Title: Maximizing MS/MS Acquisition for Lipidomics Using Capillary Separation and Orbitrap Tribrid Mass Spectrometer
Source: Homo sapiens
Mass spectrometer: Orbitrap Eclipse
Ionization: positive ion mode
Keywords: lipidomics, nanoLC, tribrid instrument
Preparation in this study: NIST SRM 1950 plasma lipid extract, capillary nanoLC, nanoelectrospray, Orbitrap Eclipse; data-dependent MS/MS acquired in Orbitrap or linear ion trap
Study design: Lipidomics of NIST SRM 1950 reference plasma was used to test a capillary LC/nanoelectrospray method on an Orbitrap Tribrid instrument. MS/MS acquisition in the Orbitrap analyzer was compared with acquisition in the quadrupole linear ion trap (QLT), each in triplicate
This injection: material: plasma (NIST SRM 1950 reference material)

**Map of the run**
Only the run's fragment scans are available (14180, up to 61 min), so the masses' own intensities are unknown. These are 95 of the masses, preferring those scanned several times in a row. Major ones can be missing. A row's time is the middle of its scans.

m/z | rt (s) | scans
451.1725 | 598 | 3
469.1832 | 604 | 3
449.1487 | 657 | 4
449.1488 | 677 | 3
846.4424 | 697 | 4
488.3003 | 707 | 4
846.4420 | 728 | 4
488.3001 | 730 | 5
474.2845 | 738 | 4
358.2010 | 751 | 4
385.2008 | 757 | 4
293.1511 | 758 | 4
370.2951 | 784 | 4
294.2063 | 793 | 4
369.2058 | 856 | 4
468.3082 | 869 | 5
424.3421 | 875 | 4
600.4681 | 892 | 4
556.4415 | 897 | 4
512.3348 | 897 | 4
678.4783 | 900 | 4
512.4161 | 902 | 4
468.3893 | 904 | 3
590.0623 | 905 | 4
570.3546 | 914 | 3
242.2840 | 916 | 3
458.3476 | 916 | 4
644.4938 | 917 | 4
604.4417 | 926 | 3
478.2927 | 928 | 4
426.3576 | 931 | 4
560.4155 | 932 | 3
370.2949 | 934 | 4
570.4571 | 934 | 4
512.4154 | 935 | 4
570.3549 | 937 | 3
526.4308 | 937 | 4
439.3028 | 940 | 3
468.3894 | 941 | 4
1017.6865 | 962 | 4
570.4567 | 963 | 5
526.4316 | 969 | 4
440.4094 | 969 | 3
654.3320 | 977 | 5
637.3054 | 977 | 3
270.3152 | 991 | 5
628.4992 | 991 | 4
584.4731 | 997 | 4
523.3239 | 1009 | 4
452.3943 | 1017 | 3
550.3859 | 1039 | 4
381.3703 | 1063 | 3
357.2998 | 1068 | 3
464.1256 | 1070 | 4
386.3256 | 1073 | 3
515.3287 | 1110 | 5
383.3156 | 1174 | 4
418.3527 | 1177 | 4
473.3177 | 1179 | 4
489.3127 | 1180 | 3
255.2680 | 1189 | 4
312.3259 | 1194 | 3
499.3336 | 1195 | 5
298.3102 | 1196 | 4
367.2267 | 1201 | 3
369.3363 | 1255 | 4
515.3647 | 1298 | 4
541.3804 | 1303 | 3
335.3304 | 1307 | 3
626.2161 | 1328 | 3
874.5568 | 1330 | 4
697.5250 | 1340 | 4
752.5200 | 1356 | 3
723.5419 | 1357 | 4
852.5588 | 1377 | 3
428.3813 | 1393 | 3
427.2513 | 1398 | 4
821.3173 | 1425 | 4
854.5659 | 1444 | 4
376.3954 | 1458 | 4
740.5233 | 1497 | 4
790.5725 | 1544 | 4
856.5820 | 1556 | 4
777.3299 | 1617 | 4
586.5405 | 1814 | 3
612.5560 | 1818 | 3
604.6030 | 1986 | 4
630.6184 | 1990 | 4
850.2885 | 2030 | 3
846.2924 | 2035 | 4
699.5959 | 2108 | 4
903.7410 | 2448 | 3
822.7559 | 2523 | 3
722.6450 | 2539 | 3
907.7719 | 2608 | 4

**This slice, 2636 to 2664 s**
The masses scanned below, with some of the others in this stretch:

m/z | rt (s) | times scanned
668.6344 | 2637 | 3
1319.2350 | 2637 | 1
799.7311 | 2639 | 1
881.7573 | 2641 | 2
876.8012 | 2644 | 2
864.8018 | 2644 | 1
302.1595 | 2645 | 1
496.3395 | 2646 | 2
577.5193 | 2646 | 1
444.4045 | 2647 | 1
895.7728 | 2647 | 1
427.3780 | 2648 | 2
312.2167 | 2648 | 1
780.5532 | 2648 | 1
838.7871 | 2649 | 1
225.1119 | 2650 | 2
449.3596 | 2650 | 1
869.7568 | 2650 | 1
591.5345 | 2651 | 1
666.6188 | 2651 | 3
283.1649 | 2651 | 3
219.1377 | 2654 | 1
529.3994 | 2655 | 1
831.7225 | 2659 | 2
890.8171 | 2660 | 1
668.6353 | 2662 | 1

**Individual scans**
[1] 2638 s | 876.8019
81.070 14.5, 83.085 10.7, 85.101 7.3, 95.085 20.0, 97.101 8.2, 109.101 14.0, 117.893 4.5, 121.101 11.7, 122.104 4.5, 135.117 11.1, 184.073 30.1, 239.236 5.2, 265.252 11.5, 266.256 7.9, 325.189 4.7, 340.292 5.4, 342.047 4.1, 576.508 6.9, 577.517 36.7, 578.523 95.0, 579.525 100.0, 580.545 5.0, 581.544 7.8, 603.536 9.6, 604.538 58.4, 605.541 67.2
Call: Lipid: TG 52:2 (C55H102O6, [M+NH4]+).
Peak formulas, by exact mass: 81.070 C6H9+; 83.085 C6H11+; 85.101 C6H13+; 95.085 C7H11+; 97.101 C7H13+; 109.101 C8H13+; 121.101 C9H13+; 135.117 C10H15+; 239.236 C16H31O+; 265.252 C18H33O+; 577.517 C37H69O4+

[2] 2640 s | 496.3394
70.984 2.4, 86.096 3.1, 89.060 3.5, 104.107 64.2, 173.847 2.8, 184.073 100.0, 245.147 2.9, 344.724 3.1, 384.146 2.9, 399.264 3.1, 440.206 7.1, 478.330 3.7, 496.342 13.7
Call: Lipid: LPC 16:0 (C24H50NO7P, [M+H]+).
Peak formulas, by exact mass: 104.107 C5H14NO+; 184.073 C5H15NO4P+; 496.342 C24H51NO7P+ precursor

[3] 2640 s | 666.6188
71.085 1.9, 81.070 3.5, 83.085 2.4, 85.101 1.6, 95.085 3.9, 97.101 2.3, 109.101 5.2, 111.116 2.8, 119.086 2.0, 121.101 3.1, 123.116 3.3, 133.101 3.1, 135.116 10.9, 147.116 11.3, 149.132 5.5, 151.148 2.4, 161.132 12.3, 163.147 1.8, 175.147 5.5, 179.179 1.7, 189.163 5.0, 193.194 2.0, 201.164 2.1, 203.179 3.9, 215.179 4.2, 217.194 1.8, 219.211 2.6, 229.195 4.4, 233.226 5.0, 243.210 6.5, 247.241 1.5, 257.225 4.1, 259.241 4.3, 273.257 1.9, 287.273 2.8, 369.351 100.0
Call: Lipid: CE 18:2 (C45H76O2, [M+NH4]+).
Peak formulas, by exact mass: 109.101 C8H13+; 135.116 C10H15+; 147.116 C11H15+; 149.132 C11H17+; 161.132 C12H17+; 175.147 C13H19+; 189.163 C14H21+; 215.179 C16H23+; 229.195 C17H25+; 233.226 C17H29+; 243.210 C18H27+; 257.225 C19H29+; 259.241 C19H31+; 369.351 C27H45+

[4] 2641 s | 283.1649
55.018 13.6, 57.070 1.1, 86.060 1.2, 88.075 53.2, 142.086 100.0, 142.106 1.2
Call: Tentative composition C14H23N2O4+. Estimated probability 0.74.
Peak formulas, by exact mass: 55.018 C3H3O+; 88.075 C4H10NO+; 142.086 C7H12NO2+

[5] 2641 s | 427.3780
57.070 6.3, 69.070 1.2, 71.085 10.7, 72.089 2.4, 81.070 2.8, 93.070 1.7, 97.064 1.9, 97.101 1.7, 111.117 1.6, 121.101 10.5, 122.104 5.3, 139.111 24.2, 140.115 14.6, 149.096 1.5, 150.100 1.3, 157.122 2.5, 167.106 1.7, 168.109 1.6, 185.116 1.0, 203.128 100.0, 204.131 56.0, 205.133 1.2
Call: Ion C26H51O4+, likely [M+H]+ of C26H50O4; structure open. Estimated probability 0.99. Class: Fatty Acyls.
Peak formulas, by exact mass: 57.070 C4H9+; 71.085 C5H11+; 121.101 C9H13+; 139.111 C9H15O+; 203.128 C10H19O4+

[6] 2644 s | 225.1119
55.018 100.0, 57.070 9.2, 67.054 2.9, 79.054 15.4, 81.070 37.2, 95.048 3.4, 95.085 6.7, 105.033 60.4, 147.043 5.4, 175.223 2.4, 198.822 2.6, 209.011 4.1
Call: Composition C12H17O4+; not identified further. Estimated probability 0.99.
Peak formulas, by exact mass: 55.018 C3H3O+; 57.070 C4H9+; 79.054 C6H7+; 81.070 C6H9+; 95.085 C7H11+; 105.033 C7H5O+; 147.043 C9H7O2+

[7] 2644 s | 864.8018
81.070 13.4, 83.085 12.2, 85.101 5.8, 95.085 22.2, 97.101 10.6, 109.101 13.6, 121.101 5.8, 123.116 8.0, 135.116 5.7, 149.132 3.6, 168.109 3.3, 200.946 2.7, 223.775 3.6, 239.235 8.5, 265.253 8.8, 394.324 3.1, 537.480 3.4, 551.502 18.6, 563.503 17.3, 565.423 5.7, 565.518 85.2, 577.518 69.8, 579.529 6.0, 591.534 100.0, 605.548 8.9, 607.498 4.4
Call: Lipid: TG 51:1 (C54H102O6, [M+NH4]+).
Peak formulas, by exact mass: 81.070 C6H9+; 83.085 C6H11+; 85.101 C6H13+; 95.085 C7H11+; 97.101 C7H13+; 109.101 C8H13+; 121.101 C9H13+; 123.116 C9H15+; 135.116 C10H15+; 265.253 C18H33O+; 551.502 C35H67O4+; 563.503 C36H67O4+; 565.518 C36H69O4+; 577.518 C37H69O4+; 591.534 C38H71O4+; 605.548 C39H73O4+

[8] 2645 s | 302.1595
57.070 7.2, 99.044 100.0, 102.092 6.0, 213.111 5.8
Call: Ion C14H24NO6+, likely [M+NH4]+ of C14H20O6; structure open. Estimated probability 0.95.
Peak formulas, by exact mass: 57.070 C4H9+; 99.044 C5H7O2+; 213.111 C11H17O4+ (loss of C3H7NO2)

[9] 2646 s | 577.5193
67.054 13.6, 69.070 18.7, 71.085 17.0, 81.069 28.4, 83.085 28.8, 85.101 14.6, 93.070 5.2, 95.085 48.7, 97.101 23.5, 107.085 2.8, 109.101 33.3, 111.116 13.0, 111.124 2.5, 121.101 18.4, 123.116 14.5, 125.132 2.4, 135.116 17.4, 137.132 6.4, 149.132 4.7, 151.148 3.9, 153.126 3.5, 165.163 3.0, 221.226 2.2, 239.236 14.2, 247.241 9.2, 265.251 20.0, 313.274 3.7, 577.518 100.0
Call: Composition C37H69O4+; not identified further. Estimated probability 1.00.
Peak formulas, by exact mass: 67.054 C5H7+; 69.070 C5H9+; 71.085 C5H11+; 81.069 C6H9+; 83.085 C6H11+; 85.101 C6H13+; 93.070 C7H9+; 95.085 C7H11+; 97.101 C7H13+; 107.085 C8H11+; 109.101 C8H13+; 111.116 C8H15+; 121.101 C9H13+; 123.116 C9H15+; 125.132 C9H17+; 135.116 C10H15+; 137.132 C10H17+; 149.132 C11H17+; 151.148 C11H19+; 153.126 C10H17O+; 165.163 C12H21+; 221.226 C16H29+; 239.236 C16H31O+; 247.241 C18H31+; 265.251 C18H33O+; 313.274 C19H37O3+; 577.518 C37H69O4+ precursor

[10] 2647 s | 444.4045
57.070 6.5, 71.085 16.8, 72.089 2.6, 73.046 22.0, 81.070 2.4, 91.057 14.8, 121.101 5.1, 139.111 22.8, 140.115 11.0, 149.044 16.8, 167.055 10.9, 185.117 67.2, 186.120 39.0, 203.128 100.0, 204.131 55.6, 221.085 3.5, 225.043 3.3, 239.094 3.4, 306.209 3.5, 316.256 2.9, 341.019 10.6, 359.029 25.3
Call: Ion C26H54NO4+, likely [M+NH4]+ of C26H50O4; structure open. Estimated probability 0.99. Class: Fatty Acyls.
Peak formulas, by exact mass: 57.070 C4H9+; 71.085 C5H11+; 121.101 C9H13+; 139.111 C9H15O+; 185.117 C10H17O3+; 203.128 C10H19O4+

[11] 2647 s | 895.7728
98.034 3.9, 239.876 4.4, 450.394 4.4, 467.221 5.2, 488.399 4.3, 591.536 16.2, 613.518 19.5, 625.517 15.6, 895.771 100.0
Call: Ion C58H103O6+, likely [M+H]+ of C58H102O6; structure open. Estimated probability 0.72.
Peak formulas, by exact mass: 488.399 C35H52O+•; 613.518 C40H69O4+; 625.517 C41H69O4+; 895.771 C58H103O6+ precursor

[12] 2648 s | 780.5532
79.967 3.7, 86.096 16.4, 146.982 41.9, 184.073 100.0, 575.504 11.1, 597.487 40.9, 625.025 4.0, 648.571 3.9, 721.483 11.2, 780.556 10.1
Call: Composition C42H80NNaO8P+; not identified further. Estimated probability 0.99. Class: Glycerophospholipids.
Peak formulas, by exact mass: 86.096 C5H12N+; 146.982 C2H5NaO4P+; 597.487 C39H65O4+; 780.556 C42H80NNaO8P+ precursor

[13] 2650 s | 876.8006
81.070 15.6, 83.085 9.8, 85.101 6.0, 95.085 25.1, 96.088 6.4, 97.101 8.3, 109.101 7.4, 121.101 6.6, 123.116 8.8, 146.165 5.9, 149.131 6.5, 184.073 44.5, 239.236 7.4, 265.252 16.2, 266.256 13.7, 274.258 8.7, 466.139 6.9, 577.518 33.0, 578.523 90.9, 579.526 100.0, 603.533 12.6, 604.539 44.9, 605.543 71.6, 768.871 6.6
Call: Lipid: TG 52:2 (C55H102O6, [M+NH4]+).
Peak formulas, by exact mass: 81.070 C6H9+; 83.085 C6H11+; 85.101 C6H13+; 95.085 C7H11+; 97.101 C7H13+; 109.101 C8H13+; 121.101 C9H13+; 123.116 C9H15+; 149.131 C11H17+; 239.236 C16H31O+; 265.252 C18H33O+; 577.518 C37H69O4+; 603.533 C39H71O4+; 604.539 C39H72O4+•

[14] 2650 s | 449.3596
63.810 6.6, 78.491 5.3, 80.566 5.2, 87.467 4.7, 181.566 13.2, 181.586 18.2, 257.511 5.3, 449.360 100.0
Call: Composition C26H50NaO4+; not identified further. This ion alone may not settle the call.

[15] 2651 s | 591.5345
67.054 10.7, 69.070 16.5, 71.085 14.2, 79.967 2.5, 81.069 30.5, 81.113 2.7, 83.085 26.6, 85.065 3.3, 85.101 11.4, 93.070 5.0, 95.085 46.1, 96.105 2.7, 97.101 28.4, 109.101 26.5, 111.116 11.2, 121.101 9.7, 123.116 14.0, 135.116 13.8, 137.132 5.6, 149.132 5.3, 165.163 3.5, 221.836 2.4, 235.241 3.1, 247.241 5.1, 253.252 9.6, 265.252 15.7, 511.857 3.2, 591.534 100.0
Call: Composition C38H71O4+; not identified further. Estimated probability 1.00. Class: Glycerolipids.
Peak formulas, by exact mass: 67.054 C5H7+; 69.070 C5H9+; 71.085 C5H11+; 81.069 C6H9+; 83.085 C6H11+; 85.065 C5H9O+; 85.101 C6H13+; 93.070 C7H9+; 95.085 C7H11+; 97.101 C7H13+; 109.101 C8H13+; 111.116 C8H15+; 121.101 C9H13+; 123.116 C9H15+; 135.116 C10H15+; 137.132 C10H17+; 149.132 C11H17+; 165.163 C12H21+; 235.241 C17H31+; 247.241 C18H31+; 253.252 C17H33O+; 265.252 C18H33O+; 591.534 C38H71O4+ precursor

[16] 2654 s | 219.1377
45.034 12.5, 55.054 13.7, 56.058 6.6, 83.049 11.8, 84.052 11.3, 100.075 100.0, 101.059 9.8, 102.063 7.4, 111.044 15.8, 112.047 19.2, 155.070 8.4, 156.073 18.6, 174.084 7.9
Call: Fragments with one fitting formula: 111.044 C6H7O2+, 101.059 C5H9O2+, 83.049 C5H7O+, 55.054 C4H7+, 45.034 C2H5O+.

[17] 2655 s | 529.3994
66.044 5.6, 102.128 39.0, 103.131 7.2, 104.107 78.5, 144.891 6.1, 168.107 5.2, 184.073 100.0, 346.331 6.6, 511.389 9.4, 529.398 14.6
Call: Ranked ion formulas (unconfirmed): C32H53N2O4+ 0.90. Under C32H53N2O4+: fragment formulas: 511.389 C32H51N2O3+, 346.331 C20H44NO3+, 104.107 C5H14NO+, 102.128 C6H16N+.

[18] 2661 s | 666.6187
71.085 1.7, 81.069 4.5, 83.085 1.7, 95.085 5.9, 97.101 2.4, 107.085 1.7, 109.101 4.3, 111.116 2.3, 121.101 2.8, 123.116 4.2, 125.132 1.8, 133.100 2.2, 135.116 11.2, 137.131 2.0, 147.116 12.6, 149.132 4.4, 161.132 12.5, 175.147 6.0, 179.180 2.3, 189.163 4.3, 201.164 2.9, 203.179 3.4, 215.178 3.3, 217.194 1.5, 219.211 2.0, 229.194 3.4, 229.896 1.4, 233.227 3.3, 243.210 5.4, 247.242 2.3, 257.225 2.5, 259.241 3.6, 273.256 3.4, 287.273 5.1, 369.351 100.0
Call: [M+NH4]+ of CE 18:2, C45H76O2 (rule-based lipid annotation).
Peak formulas, by exact mass: 81.069 C6H9+; 95.085 C7H11+; 109.101 C8H13+; 123.116 C9H15+; 135.116 C10H15+; 147.116 C11H15+; 149.132 C11H17+; 161.132 C12H17+; 175.147 C13H19+; 189.163 C14H21+; 243.210 C18H27+; 287.273 C21H35+; 369.351 C27H45+

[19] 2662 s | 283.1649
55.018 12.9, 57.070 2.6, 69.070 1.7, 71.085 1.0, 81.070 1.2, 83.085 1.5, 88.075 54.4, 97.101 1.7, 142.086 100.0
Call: Tentative composition C14H23N2O4+. Estimated probability 0.74.
Peak formulas, by exact mass: 55.018 C3H3O+; 88.075 C4H10NO+; 142.086 C7H12NO2+

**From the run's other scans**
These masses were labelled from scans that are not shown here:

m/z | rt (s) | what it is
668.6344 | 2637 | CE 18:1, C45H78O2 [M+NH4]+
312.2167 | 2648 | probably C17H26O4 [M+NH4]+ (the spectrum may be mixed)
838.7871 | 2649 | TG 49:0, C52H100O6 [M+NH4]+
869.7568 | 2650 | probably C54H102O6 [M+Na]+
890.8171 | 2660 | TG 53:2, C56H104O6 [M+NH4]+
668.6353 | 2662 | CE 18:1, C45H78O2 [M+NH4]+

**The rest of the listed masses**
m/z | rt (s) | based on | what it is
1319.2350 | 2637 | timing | probably [2M+NH4]+ of the molecule that gives 668.6344 (CE 18:1)
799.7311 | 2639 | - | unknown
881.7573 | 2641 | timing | probably [M+Na]+ of the molecule that gives 876.8012 (TG 52:2)
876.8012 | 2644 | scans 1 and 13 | TG 52:2, C55H102O6 [M+NH4]+
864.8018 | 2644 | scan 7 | TG 51:1, C54H102O6 [M+NH4]+
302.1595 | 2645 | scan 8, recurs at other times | probably C14H20O6 [M+NH4]+ (perhaps background, or a peak's tail)
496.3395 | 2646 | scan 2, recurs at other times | LPC 16:0, C24H50NO7P [M+H]+ (perhaps background, or a peak's tail)
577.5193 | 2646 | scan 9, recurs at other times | C37H69O4+ (perhaps background, or a peak's tail)
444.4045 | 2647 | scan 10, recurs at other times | probably C26H50O4 [M+NH4]+ (perhaps background, or a peak's tail)
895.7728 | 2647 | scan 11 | probably C58H102O6 [M+H]+
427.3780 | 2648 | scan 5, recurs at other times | probably C26H50O4 [M+H]+ (perhaps background, or a peak's tail)
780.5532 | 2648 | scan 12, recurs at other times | C42H80NNaO8P+ (perhaps background, or a peak's tail)
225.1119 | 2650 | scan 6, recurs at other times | C12H17O4+ (perhaps background, or a peak's tail)
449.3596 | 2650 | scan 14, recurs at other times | probably C26H50NaO4+ (perhaps background, or a peak's tail)
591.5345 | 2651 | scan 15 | C38H71O4+
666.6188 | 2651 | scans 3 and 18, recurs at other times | CE 18:2, C45H76O2 [M+NH4]+ (perhaps background, or a peak's tail)
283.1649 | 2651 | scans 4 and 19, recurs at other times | tentatively C14H23N2O4+ (perhaps background, or a peak's tail)
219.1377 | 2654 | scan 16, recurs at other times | unknown (perhaps background, or a peak's tail)
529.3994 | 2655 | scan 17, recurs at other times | unknown (perhaps background, or a peak's tail)
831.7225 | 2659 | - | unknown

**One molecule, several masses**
- At 2637 s, 2 masses probably come from one molecule, CE 18:1 (C45H78O2): 668.6344 [M+NH4]+ and 1319.2350 [2M+NH4]+.
- At 2644 s, 2 masses probably come from one molecule, TG 52:2 (C55H102O6): 876.8012 [M+NH4]+ and 881.7573 [M+Na]+.